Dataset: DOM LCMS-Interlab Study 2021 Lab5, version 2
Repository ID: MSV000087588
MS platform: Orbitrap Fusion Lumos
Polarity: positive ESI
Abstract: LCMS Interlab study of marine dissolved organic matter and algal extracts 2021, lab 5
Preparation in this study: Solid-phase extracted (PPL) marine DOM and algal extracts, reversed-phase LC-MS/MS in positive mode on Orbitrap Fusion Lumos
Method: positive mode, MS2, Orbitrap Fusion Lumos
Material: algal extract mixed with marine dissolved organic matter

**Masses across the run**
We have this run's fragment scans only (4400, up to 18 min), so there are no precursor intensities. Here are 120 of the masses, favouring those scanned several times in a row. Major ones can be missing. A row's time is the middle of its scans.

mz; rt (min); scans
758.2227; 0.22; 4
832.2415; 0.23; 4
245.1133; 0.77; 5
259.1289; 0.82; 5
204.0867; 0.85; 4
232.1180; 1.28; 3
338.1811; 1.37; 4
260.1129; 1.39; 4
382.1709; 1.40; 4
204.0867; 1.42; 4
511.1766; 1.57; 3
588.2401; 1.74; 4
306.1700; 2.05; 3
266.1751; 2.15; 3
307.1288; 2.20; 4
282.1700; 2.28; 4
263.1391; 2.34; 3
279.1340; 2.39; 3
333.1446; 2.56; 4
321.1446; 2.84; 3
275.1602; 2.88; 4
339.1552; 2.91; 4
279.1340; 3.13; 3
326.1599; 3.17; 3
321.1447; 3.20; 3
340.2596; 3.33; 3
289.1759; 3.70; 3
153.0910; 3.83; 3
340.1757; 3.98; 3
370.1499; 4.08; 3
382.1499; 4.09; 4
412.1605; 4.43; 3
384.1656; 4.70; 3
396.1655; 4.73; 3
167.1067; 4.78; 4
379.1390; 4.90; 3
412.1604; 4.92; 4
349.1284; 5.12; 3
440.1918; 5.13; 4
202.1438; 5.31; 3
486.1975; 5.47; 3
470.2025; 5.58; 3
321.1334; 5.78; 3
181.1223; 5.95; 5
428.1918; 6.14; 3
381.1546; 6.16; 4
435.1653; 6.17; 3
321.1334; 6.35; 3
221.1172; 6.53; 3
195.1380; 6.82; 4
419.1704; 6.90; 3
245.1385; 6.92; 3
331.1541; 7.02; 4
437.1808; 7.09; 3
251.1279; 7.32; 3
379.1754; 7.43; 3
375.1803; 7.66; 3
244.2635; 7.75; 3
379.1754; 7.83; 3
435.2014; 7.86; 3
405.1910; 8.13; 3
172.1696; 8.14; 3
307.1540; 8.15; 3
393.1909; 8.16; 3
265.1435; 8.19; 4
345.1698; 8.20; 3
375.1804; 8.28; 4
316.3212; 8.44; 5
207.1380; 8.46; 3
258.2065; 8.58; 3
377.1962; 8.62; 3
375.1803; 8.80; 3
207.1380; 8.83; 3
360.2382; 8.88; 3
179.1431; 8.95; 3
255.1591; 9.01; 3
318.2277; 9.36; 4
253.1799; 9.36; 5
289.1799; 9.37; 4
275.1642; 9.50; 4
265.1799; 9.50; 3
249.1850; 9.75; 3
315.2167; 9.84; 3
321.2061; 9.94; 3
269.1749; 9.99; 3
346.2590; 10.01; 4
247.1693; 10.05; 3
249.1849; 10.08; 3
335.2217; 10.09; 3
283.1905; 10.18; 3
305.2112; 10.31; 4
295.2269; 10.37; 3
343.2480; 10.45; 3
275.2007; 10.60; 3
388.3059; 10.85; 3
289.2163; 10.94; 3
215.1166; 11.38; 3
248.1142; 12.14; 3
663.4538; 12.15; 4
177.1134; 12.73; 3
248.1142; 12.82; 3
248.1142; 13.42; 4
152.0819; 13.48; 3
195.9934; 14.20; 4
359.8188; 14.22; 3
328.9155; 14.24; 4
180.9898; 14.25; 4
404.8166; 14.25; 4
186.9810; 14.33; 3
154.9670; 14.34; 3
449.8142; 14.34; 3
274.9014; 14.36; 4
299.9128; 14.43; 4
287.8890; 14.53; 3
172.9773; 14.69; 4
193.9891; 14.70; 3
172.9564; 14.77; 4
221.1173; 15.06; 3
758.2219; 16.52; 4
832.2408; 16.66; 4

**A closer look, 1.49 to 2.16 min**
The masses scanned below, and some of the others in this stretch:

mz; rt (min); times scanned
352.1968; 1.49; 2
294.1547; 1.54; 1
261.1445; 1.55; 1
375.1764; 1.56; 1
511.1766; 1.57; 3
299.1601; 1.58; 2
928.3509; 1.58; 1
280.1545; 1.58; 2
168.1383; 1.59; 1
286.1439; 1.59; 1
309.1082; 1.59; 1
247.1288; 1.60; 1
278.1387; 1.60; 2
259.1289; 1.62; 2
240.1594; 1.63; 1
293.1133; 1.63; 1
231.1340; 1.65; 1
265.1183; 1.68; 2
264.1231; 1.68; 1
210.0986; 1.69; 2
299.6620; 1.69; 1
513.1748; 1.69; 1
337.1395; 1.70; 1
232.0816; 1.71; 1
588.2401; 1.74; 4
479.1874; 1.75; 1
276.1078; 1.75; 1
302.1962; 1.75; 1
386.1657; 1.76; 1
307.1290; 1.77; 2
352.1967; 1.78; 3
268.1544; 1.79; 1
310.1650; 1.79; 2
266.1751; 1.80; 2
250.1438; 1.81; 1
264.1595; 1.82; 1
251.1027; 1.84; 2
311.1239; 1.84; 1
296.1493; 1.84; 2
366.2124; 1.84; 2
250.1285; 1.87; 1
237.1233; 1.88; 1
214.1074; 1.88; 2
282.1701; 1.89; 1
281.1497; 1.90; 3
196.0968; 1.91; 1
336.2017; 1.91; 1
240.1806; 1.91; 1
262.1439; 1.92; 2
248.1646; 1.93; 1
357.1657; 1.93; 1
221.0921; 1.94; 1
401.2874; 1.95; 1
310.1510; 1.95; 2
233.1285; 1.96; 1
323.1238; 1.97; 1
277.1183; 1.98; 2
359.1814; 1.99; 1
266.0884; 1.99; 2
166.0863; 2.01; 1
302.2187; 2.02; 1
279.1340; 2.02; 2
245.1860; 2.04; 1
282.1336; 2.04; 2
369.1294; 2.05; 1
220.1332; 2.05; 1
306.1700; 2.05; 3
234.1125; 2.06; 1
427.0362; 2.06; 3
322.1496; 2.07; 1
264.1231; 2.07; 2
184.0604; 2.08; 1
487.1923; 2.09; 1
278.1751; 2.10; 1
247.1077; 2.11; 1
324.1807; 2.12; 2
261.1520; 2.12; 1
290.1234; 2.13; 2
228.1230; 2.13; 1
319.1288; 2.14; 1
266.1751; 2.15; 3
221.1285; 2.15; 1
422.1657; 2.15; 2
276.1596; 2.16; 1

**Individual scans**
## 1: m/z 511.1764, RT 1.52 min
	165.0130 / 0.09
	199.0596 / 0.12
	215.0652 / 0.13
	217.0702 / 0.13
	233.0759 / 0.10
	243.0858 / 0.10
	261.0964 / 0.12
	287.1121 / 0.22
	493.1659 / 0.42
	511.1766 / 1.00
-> Mass differences fit H2O to 493.1659. Ranked ion formulas (unconfirmed): C19H31N2O14+ 0.71; C21H36O10PS+ 0.09. Under C19H31N2O14+: peaks explained: 493.1659 C19H29N2O13+, 287.1121 C13H19O7+, 261.0964 C11H17O7+, 243.0858 C11H15O6+, 233.0759 C8H13N2O6+, 217.0702 C9H13O6+, 215.0652 C8H11N2O5+, 199.0596 C9H11O5+, 165.0130 C3H5N2O6+.

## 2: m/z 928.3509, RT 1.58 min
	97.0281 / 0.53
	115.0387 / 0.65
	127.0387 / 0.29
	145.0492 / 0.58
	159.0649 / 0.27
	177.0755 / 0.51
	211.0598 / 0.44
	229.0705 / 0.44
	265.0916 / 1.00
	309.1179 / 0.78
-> Small ions: 159.0649 C7H11O4+, 145.0492 C6H9O4+, 127.0387 C6H7O3+, 115.0387 C5H7O3+, 97.0281 C5H5O2+.

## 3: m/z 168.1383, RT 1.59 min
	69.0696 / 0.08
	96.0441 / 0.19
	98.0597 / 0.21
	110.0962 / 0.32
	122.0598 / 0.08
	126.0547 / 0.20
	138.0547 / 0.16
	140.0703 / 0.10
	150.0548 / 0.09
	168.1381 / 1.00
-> C10H18NO+; most likely C10H17NO as [M+H]+. No structure assigned. (p = 0.75).
Peaks:
168.1381 = C10H18NO+ precursor
110.0962 = C7H12N+ loss of C3H6O
98.0597 = C5H8NO+ loss of C5H10
96.0441 = C5H6NO+ loss of C5H12
69.0696 = C5H9+ loss of C5H9NO

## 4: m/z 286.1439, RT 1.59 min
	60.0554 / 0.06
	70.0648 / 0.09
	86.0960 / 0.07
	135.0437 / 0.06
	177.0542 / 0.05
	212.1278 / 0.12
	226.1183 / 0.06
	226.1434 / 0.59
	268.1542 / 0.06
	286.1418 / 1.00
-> C17H20NO3+; most likely C17H19NO3 as [M+H]+. No structure assigned.

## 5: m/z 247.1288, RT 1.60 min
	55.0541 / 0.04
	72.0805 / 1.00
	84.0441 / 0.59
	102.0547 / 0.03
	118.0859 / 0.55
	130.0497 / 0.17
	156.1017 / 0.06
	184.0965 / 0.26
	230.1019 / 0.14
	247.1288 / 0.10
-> Likely gamma-glutamylvaline, CC(C)C(NC(=O)CCC(N)C(=O)O)C(=O)O (C10H18N2O5, [M+H]+). (p = 0.71). Class: Carboxylic acids and derivatives.
Peaks:
247.1288 = C10H19N2O5+ precursor
230.1019 = C10H16NO5+ loss of NH3
184.0965 = C9H14NO3+ loss of CH5NO2
156.1017 = C8H14NO2+ loss of C2H5NO3
130.0497 = C5H8NO3+ (piece *C(=O)CCC(N)C(=O)O)
118.0859 = C5H12NO2+ (piece *NC(C(=O)O)C(C)C)
84.0441 = C4H6NO+
72.0805 = C4H10N+ valine immonium
55.0541 = C4H7+
Candidates for C10H18N2O5 [M+H]+, with the chance of each:
gamma-glutamylvaline, CC(C)C(NC(=O)CCC(N)C(=O)O)C(=O)O: 71%
2-amino-5-[[(1S)-1-carboxybutyl]amino]-5-oxopentanoic acid, CCCC(NC(=O)CCC(N)C(=O)O)C(=O)O: 4%
something else: 25%

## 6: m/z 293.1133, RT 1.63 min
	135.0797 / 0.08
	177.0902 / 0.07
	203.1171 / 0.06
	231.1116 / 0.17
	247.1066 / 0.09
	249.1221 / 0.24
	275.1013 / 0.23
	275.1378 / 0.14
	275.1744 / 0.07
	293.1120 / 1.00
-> C14H17N2O5+; most likely C14H16N2O5 as [M+H]+. No structure assigned. (p = 0.85).
Peaks:
293.1120 = C14H17N2O5+ precursor
275.1013 = C14H15N2O4+ loss of H2O
249.1221 = C13H17N2O3+ loss of CO2
247.1066 = C13H15N2O3+ loss of CH2O2
231.1116 = C13H15N2O2+ loss of CH2O3
203.1171 = C12H15N2O+ loss of C2H2O4
177.0902 = C11H13O2+
135.0797 = C9H11O+

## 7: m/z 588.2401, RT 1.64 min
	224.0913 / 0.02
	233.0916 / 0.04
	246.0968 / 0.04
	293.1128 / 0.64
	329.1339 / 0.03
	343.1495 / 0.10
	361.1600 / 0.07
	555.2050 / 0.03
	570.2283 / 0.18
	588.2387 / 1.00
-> Mass differences fit H2O to 570.2283. Ranked ion formulas (unconfirmed): C25H38N3O13+ 0.38.

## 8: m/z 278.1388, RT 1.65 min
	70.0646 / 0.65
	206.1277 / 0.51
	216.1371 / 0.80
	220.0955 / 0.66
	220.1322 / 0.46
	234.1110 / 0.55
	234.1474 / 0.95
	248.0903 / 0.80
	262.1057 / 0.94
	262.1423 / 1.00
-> Ion formula C15H20NO4+; adduct and structure open. (p = 0.98).
Peaks:
248.0903 = C13H14NO4+ loss of C2H6
234.1474 = C14H20NO2+ loss of CO2
220.1322 = C13H18NO2+ loss of C2H2O2
220.0955 = C12H14NO3+ loss of C3H6O
216.1371 = C14H18NO+ loss of CH2O3
70.0646 = C4H8N+

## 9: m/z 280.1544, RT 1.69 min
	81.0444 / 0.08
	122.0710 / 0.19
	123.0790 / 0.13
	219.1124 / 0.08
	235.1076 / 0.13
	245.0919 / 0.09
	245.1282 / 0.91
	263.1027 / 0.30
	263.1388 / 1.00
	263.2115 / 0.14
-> Reads as metal adduct ion. (p = 0.63)

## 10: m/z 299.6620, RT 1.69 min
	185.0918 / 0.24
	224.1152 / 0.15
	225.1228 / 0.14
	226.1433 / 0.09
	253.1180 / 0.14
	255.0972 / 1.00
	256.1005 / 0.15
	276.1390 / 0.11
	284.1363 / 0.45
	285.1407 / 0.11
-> No confident match or formula.

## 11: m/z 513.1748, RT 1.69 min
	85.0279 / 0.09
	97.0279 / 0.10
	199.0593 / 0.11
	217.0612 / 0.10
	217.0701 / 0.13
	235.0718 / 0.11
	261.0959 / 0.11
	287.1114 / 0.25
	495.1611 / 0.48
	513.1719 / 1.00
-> Small ions: 97.0279 C5H5O2+, 85.0279 C4H5O2+.

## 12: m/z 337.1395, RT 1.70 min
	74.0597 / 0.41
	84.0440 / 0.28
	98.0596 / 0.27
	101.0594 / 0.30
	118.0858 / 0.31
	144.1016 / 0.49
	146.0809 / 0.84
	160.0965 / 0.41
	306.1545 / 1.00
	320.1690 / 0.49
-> Ion formula probably C16H21N2O6+. (p = 0.57).
Peaks:
160.0965 = C7H14NO3+
146.0809 = C6H12NO3+
144.1016 = C7H14NO2+
118.0858 = C5H12NO2+
101.0594 = C5H9O2+
98.0596 = C5H8NO+
84.0440 = C4H6NO+
74.0597 = C3H8NO+
Candidates for C16H20N2O6 [M+H]+, with the chance of each:
CCOC(=O)c1cccc(NC(=O)NC2COC3C(O)COC23)c1: 32%
CCOC(=O)c1cccc(NC(=O)OC2COC3C(N)COC23)c1: 5%
something else: 63%

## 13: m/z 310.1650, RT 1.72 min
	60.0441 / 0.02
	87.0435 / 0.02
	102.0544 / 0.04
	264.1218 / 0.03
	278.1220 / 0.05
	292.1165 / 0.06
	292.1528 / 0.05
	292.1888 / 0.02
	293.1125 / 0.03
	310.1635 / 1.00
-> Ion formula probably C16H24NO5+. This scan alone may not settle the call. (p = 0.75).
Peaks:
310.1635 = C16H24NO5+ precursor
292.1528 = C16H22NO4+ loss of H2O
264.1218 = C14H18NO4+ loss of C2H6O
102.0544 = C4H8NO2+
87.0435 = C4H7O2+
60.0441 = C2H6NO+

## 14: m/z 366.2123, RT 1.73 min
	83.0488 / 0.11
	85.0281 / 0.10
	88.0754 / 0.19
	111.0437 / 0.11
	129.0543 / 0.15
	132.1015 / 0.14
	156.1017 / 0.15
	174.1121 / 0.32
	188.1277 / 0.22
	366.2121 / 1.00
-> C16H32NO8+; most likely C16H31NO8 as [M+H]+. No structure assigned. (p = 0.85).
Peaks:
366.2121 = C16H32NO8+ precursor
188.1277 = C9H18NO3+
174.1121 = C8H16NO3+
156.1017 = C8H14NO2+
132.1015 = C6H14NO2+
129.0543 = C6H9O3+
111.0437 = C6H7O2+
88.0754 = C4H10NO+
85.0281 = C4H5O2+
83.0488 = C5H7O+

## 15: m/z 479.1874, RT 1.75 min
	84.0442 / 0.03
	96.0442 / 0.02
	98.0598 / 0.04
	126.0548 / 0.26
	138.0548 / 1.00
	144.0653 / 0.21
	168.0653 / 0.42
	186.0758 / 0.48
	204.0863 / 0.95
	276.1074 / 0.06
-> [M+H-H2O]+ of C19H32N2O13; probably (NAG)(NAM)-None, CC(=O)NC1C(OC2C(CO)OC(O)C(NC(C)=O)C2OC(C)C(=O)O)OC(CO)C(O)C1O or a near isomer. (p = 0.82). Class: Organooxygen compounds.
Peaks:
276.1074 = C11H18NO7+
204.0863 = C8H14NO5+
186.0758 = C8H12NO4+
168.0653 = C8H10NO3+
144.0653 = C6H10NO3+
138.0548 = C7H8NO2+
126.0548 = C6H8NO2+
Candidates, with the chance of each:
(NAG)(NAM)-None, CC(=O)NC1C(OC2C(CO)OC(O)C(NC(C)=O)C2OC(C)C(=O)O)OC(CO)C(O)C1O as [M+H-H2O]+: 48%
(NAG)(anNAM)-None, CC(=O)NC1C(OC2C3COC(O3)C(NC(C)=O)C2OC(C)C(=O)O)OC(CO)C(O)C1O as [M+H]+: 7%
beta-MurNAc-(1->4)-GlcpNAc, CC(=O)NC1C(O)OC(CO)C(OC2OC(CO)C(O)C(OC(C)C(=O)O)C2NC(C)=O)C1O as [M+H-H2O]+: 7%
CC(=O)NC1C(OC(=O)C(C)OC2C(O)C(CO)OC(O)C2NC(C)=O)OC(CO)C(O)C1O as [M+H-H2O]+: 3%
something else: 35%

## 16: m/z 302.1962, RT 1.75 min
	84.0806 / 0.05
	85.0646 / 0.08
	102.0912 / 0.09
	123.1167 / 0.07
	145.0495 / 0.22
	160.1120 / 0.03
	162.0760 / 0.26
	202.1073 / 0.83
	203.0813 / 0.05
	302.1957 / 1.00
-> Likely CC1(C)CC(O)CC(C)(C)N1CCOC(=O)CCC(=O)O (C15H27NO5, [M+H]+). (p = 0.72).
Peaks:
302.1957 = C15H28NO5+ precursor
202.1073 = C9H16NO4+
162.0760 = C6H12NO4+
145.0495 = C6H9O4+ (piece *CCOC(=O)CCC(=O)O)
123.1167 = C9H15+
102.0912 = C5H12NO+
85.0646 = C5H9O+
84.0806 = C5H10N+ tetrahydropyridinium (piperidine type)
Candidates for C15H27NO5 [M+H]+, with the chance of each:
CC1(C)CC(O)CC(C)(C)N1CCOC(=O)CCC(=O)O: 72%
something else: 28%

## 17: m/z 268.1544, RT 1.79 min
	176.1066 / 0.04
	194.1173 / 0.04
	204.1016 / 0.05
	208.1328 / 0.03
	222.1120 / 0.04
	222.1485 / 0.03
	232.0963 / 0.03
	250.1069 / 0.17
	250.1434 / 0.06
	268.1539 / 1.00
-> Ion formula probably C14H22NO4+. (p = 0.80).
Peaks:
268.1539 = C14H22NO4+ precursor
250.1434 = C14H20NO3+ loss of H2O
222.1485 = C13H20NO2+ loss of CH2O2
222.1120 = C12H16NO3+ loss of C2H6O
208.1328 = C12H18NO2+ loss of C2H4O2
204.1016 = C12H14NO2+
194.1173 = C11H16NO2+ loss of C3H6O2
176.1066 = C11H14NO+ loss of C3H8O3

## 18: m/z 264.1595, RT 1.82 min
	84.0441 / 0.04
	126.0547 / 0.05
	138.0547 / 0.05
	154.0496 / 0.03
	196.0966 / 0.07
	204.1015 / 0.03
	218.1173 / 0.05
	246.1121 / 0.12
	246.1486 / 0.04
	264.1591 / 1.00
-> Ion formula probably C15H22NO3+. (p = 0.89).
Peaks:
264.1591 = C15H22NO3+ precursor
246.1486 = C15H20NO2+ loss of H2O
218.1173 = C13H16NO2+ loss of C2H6O
204.1015 = C12H14NO2+ loss of C3H8O
196.0966 = C10H14NO3+ loss of C5H8
154.0496 = C7H8NO3+
138.0547 = C7H8NO2+
126.0547 = C6H8NO2+
84.0441 = C4H6NO+

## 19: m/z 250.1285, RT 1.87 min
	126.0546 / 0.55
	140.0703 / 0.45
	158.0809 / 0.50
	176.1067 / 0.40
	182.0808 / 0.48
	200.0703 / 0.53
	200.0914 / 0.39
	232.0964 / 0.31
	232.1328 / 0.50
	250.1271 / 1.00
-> C10H20NO6+; most likely C10H19NO6 as [M+H]+. No structure assigned. (p = 0.72).
Peaks:
250.1271 = C10H20NO6+ precursor
200.0914 = C9H14NO4+
182.0808 = C9H12NO3+
158.0809 = C7H12NO3+ loss of C3H8O3
140.0703 = C7H10NO2+
126.0546 = C6H8NO2+

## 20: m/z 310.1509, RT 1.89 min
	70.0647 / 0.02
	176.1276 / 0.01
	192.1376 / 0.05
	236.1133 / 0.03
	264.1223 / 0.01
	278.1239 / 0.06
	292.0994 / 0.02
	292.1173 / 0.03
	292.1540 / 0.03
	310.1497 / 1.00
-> Reads as metal adduct ion. (p = 0.56)

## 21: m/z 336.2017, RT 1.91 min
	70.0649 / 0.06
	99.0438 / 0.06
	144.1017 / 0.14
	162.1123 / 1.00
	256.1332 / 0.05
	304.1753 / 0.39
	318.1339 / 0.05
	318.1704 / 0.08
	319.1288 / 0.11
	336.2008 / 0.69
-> Ion formula probably C15H30NO7+. (p = 0.78).
Peaks:
336.2008 = C15H30NO7+ precursor
304.1753 = C14H26NO6+ loss of CH4O
162.1123 = C7H16NO3+
144.1017 = C7H14NO2+
99.0438 = C5H7O2+
70.0649 = C4H8N+

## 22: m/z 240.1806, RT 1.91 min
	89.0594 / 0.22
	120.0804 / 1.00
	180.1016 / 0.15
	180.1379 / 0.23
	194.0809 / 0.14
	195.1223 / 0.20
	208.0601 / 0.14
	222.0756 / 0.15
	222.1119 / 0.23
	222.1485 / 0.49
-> Ion formula probably C10H26NO5+. The call may need more than this one scan.

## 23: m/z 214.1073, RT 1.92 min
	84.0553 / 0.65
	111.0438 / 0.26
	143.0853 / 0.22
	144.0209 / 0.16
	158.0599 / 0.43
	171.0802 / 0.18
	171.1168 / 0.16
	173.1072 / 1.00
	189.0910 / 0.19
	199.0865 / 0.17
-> Ion formula C10H16NO4+; adduct and structure open. This scan alone may not settle the call. Much of the strong signal is not assigned to this ion.

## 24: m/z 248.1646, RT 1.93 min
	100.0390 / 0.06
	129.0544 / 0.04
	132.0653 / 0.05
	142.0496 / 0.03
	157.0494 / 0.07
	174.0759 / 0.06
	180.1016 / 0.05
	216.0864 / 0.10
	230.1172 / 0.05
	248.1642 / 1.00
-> Ion formula C15H22NO2+; adduct and structure open. This scan alone may not settle the call.

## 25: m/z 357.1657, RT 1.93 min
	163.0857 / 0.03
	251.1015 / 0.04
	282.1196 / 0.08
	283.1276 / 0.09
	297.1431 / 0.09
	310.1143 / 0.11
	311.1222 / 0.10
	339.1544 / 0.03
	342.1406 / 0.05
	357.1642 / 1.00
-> Ion formula probably C16H25N2O7+. (p = 0.55).
Peaks:
357.1642 = C16H25N2O7+ precursor
342.1406 = C15H22N2O7+•
339.1544 = C16H23N2O6+ loss of H2O
311.1222 = C14H19N2O6+ loss of C2H6O
310.1143 = C14H18N2O6+•
297.1431 = C14H21N2O5+ loss of C2H4O2
283.1276 = C13H19N2O5+ loss of C3H6O2
282.1196 = C13H18N2O5+•
251.1015 = C12H15N2O4+
163.0857 = C9H11N2O+

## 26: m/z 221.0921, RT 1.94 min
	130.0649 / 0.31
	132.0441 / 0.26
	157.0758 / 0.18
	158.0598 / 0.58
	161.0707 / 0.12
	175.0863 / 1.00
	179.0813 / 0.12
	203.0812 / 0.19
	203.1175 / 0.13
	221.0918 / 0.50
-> [M+H]+ of C11H12N2O3; best candidate, uncertain: Oxindolylalanine, NC(CC1C(=O)Nc2ccccc21)C(=O)O. (p = 0.60).
Peaks:
221.0918 = C11H13N2O3+ precursor
203.0812 = C11H11N2O2+ loss of H2O
179.0813 = C9H11N2O2+ loss of C2H2O
175.0863 = C10H11N2O+ loss of CH2O2
161.0707 = C9H9N2O+ loss of C2H4O2
158.0598 = C10H8NO+ loss of CH5NO2
157.0758 = C10H9N2+ loss of CH2O2 + H2O
132.0441 = C8H6NO+ loss of C3H7NO2
130.0649 = C9H8N+ loss of C2H5NO3
Candidates for C11H12N2O3 [M+H]+, with the chance of each:
Oxindolylalanine, NC(CC1C(=O)Nc2ccccc21)C(=O)O: 60%
O=C(O)C1CC2c3ccccc3NOC2N1: 4%
2-(3-amino-2-oxo-3,4-dihydro-1H-quinolin-4-yl)acetic acid, NC1C(=O)Nc2ccccc2C1CC(=O)O: 4%
O=C(O)C1CC2(O)c3ccccc3NC2N1: 3%
something else: 29%

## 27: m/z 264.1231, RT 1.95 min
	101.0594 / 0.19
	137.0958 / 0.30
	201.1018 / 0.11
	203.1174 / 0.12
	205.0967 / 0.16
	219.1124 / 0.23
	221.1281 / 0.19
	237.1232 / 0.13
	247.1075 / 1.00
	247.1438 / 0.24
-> Ion formula C14H18NO4+; adduct and structure open. This scan alone may not settle the call. Much of the strong signal is not assigned to this ion.

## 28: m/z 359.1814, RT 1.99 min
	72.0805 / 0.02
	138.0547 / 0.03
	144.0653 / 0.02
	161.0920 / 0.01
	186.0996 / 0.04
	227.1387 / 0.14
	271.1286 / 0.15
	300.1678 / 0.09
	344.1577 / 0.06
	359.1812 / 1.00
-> C16H27N2O7+; most likely C16H26N2O7 as [M+H]+. No structure assigned. (p = 0.72).
Peaks:
359.1812 = C16H27N2O7+ precursor
344.1577 = C15H24N2O7+•
300.1678 = C14H24N2O5+•
271.1286 = C12H19N2O5+ loss of C4H8O2
227.1387 = C11H19N2O3+
161.0920 = C6H13N2O3+
144.0653 = C6H10NO3+
138.0547 = C7H8NO2+
72.0805 = C4H10N+

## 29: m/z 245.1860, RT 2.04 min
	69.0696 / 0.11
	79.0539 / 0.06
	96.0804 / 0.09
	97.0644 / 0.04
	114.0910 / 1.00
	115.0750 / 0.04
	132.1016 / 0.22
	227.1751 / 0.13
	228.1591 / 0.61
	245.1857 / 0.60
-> Likely N-(6-aminohexanoyl)-6-aminohexanoic acid, NCCCCCC(=O)NCCCCCC(=O)O (C12H24N2O3, [M+H]+). (p = 0.74).
Peaks:
245.1857 = C12H25N2O3+ precursor
228.1591 = C12H22NO3+ loss of NH3
227.1751 = C12H23N2O2+ loss of H2O
132.1016 = C6H14NO2+ (piece *NCCCCCC(=O)O)
114.0910 = C6H12NO+ (piece *C(=O)CCCCCN)
96.0804 = C6H10N+
79.0539 = C6H7+
69.0696 = C5H9+
Candidates for C12H24N2O3 [M+H]+, with the chance of each:
N-(6-aminohexanoyl)-6-aminohexanoic acid, NCCCCCC(=O)NCCCCCC(=O)O: 74%
something else: 26%

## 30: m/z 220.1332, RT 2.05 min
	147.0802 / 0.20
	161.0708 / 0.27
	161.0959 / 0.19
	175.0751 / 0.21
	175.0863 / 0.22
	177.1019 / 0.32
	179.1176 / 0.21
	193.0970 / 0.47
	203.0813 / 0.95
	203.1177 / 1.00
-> Ion formula probably C13H18NO2+. This scan alone may not settle the call. Much of the strong signal is not assigned to this ion.

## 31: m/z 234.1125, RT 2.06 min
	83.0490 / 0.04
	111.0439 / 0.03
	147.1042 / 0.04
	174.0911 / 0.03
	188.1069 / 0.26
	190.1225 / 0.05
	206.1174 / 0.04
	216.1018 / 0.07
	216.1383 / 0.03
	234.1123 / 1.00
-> Ion formula C13H16NO3+; adduct and structure open. (p = 1.00).
Peaks:
234.1123 = C13H16NO3+ precursor
216.1018 = C13H14NO2+ loss of H2O
206.1174 = C12H16NO2+ loss of CO
190.1225 = C12H16NO+ loss of CO2
188.1069 = C12H14NO+ loss of CH2O2
174.0911 = C11H12NO+ loss of C2H4O2
147.1042 = C10H13N+•
111.0439 = C6H7O2+
83.0490 = C5H7O+

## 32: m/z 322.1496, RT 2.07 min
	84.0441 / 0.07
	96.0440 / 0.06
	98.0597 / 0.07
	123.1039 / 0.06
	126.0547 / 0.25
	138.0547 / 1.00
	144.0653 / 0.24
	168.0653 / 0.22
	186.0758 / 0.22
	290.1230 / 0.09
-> C13H24NO8+; most likely C13H23NO8 as [M+H]+. No structure assigned. (p = 0.97). Class: Organooxygen compounds.
Peaks:
290.1230 = C12H20NO7+ loss of CH4O
186.0758 = C8H12NO4+
168.0653 = C8H10NO3+
144.0653 = C6H10NO3+
138.0547 = C7H8NO2+
126.0547 = C6H8NO2+
98.0597 = C5H8NO+
96.0440 = C5H6NO+
84.0441 = C4H6NO+

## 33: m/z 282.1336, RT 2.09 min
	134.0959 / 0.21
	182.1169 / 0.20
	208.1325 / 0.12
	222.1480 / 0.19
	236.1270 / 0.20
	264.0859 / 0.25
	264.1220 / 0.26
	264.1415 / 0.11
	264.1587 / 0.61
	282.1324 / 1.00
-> C14H20NO5+; most likely C14H19NO5 as [M+H]+. No structure assigned. (p = 0.85).
Peaks:
282.1324 = C14H20NO5+ precursor
264.1220 = C14H18NO4+ loss of H2O
236.1270 = C13H18NO3+ loss of CH2O2
208.1325 = C12H18NO2+ loss of C2H2O3
182.1169 = C10H16NO2+
134.0959 = C9H12N+

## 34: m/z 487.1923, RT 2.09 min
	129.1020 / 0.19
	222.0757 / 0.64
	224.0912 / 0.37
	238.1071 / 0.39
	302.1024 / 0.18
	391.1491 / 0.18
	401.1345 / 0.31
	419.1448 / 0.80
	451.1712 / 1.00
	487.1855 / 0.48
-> Mass differences fit 2 H2O to 451.1712. Ranked ion formulas (unconfirmed): C21H31N2O11+ 0.63. Under C21H31N2O11+: assigned product ions: 451.1712 C21H27N2O9+, 419.1448 C20H23N2O8+, 401.1345 C20H21N2O7+, 391.1491 C19H23N2O7+, 238.1071 C12H16NO4+, 224.0912 C11H14NO4+, 222.0757 C11H12NO4+, 129.1020 C6H13N2O+.

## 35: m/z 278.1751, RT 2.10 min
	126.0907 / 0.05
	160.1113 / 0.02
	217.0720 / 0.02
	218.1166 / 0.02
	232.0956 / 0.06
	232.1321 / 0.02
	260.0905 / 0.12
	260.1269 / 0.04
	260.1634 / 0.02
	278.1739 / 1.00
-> Ion formula probably C16H24NO3+.

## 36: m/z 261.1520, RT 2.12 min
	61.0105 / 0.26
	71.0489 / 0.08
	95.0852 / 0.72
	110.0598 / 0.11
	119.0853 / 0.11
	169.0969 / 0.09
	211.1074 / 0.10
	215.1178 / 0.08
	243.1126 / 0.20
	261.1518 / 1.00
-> Small ions: 95.0852 C7H11+, 71.0489 C4H7O+. Ranked ion formulas (unconfirmed): C13H25O3S+ 0.14.

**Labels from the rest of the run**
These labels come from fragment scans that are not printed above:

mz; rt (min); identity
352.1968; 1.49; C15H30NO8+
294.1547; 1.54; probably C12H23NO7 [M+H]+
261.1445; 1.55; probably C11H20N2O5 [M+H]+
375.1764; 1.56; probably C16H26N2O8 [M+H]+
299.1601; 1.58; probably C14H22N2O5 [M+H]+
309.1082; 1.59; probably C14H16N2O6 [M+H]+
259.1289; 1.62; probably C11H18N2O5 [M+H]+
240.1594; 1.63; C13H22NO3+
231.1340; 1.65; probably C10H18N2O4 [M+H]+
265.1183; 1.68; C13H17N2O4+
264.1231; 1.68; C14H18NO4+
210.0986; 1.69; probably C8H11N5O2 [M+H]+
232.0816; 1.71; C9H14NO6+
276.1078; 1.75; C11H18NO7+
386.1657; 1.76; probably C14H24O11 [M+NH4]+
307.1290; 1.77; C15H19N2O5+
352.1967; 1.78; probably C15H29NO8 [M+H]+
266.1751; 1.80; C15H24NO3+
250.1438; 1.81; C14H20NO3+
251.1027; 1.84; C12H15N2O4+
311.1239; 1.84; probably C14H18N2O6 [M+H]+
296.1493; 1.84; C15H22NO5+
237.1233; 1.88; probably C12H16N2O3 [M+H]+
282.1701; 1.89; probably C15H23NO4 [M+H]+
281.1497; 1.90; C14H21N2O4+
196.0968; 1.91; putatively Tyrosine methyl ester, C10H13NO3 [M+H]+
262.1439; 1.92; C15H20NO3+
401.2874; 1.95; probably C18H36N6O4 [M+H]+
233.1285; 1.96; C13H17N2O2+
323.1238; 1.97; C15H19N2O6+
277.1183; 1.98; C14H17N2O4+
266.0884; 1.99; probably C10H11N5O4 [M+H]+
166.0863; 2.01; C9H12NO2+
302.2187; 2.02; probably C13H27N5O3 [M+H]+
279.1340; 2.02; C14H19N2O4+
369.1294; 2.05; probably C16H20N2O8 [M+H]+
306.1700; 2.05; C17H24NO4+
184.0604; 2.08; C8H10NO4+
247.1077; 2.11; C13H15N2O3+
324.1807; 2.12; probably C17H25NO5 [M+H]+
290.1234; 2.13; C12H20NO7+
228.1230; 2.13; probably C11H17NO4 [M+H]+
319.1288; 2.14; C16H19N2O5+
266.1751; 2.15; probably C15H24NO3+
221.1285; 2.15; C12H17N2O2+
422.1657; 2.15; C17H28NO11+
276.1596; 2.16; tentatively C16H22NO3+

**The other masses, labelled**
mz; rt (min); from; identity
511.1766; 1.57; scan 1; no label
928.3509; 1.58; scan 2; no label
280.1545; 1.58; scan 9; probably a metal adduct ion
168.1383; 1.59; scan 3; probably C10H17NO [M+H]+
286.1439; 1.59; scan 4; probably C17H19NO3 [M+H]+
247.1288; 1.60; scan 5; likely gamma-glutamylvaline, C10H18N2O5 [M+H]+
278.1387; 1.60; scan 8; C15H20NO4+
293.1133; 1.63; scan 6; probably C14H16N2O5 [M+H]+
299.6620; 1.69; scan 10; no label
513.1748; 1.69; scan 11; no label
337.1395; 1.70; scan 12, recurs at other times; tentatively C16H21N2O6+ (perhaps background, or a peak's tail)
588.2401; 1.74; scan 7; no label
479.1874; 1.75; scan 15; likely (NAG)(NAM)-None or an isomer, C19H32N2O13 [M+H-H2O]+
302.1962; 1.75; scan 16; likely CC1(C)CC(O)CC(C)(C)N1CCOC(=O)CCC(=O)O, C15H27NO5 [M+H]+, usually a lab contaminant
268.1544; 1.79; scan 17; tentatively C14H22NO4+
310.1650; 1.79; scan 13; tentatively C16H24NO5+
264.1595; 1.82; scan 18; tentatively C15H22NO3+
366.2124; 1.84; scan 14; probably C16H31NO8 [M+H]+
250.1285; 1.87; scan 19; probably C10H19NO6 [M+H]+
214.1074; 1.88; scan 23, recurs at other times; probably C10H16NO4+ (the spectrum may be mixed) (perhaps background, or a peak's tail)
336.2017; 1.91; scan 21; tentatively C15H30NO7+
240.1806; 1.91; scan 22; tentatively C10H26NO5+
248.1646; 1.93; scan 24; probably C15H22NO2+
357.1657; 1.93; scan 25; tentatively C16H25N2O7+
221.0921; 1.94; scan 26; tentatively Oxindolylalanine, C11H12N2O3 [M+H]+
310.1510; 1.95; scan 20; probably a metal adduct ion
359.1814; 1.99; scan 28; probably C16H26N2O7 [M+H]+
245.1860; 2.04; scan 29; likely N-(6-aminohexanoyl)-6-aminohexanoic acid, C12H24N2O3 [M+H]+, usually a lab contaminant
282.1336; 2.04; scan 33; probably C14H19NO5 [M+H]+
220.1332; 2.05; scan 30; tentatively C13H18NO2+ (the spectrum may be mixed)
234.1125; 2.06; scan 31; C13H16NO3+
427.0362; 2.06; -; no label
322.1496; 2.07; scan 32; probably C13H23NO8 [M+H]+
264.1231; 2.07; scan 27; probably C14H18NO4+ (the spectrum may be mixed)
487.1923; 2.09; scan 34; no label
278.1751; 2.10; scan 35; tentatively C16H24NO3+
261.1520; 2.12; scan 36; no label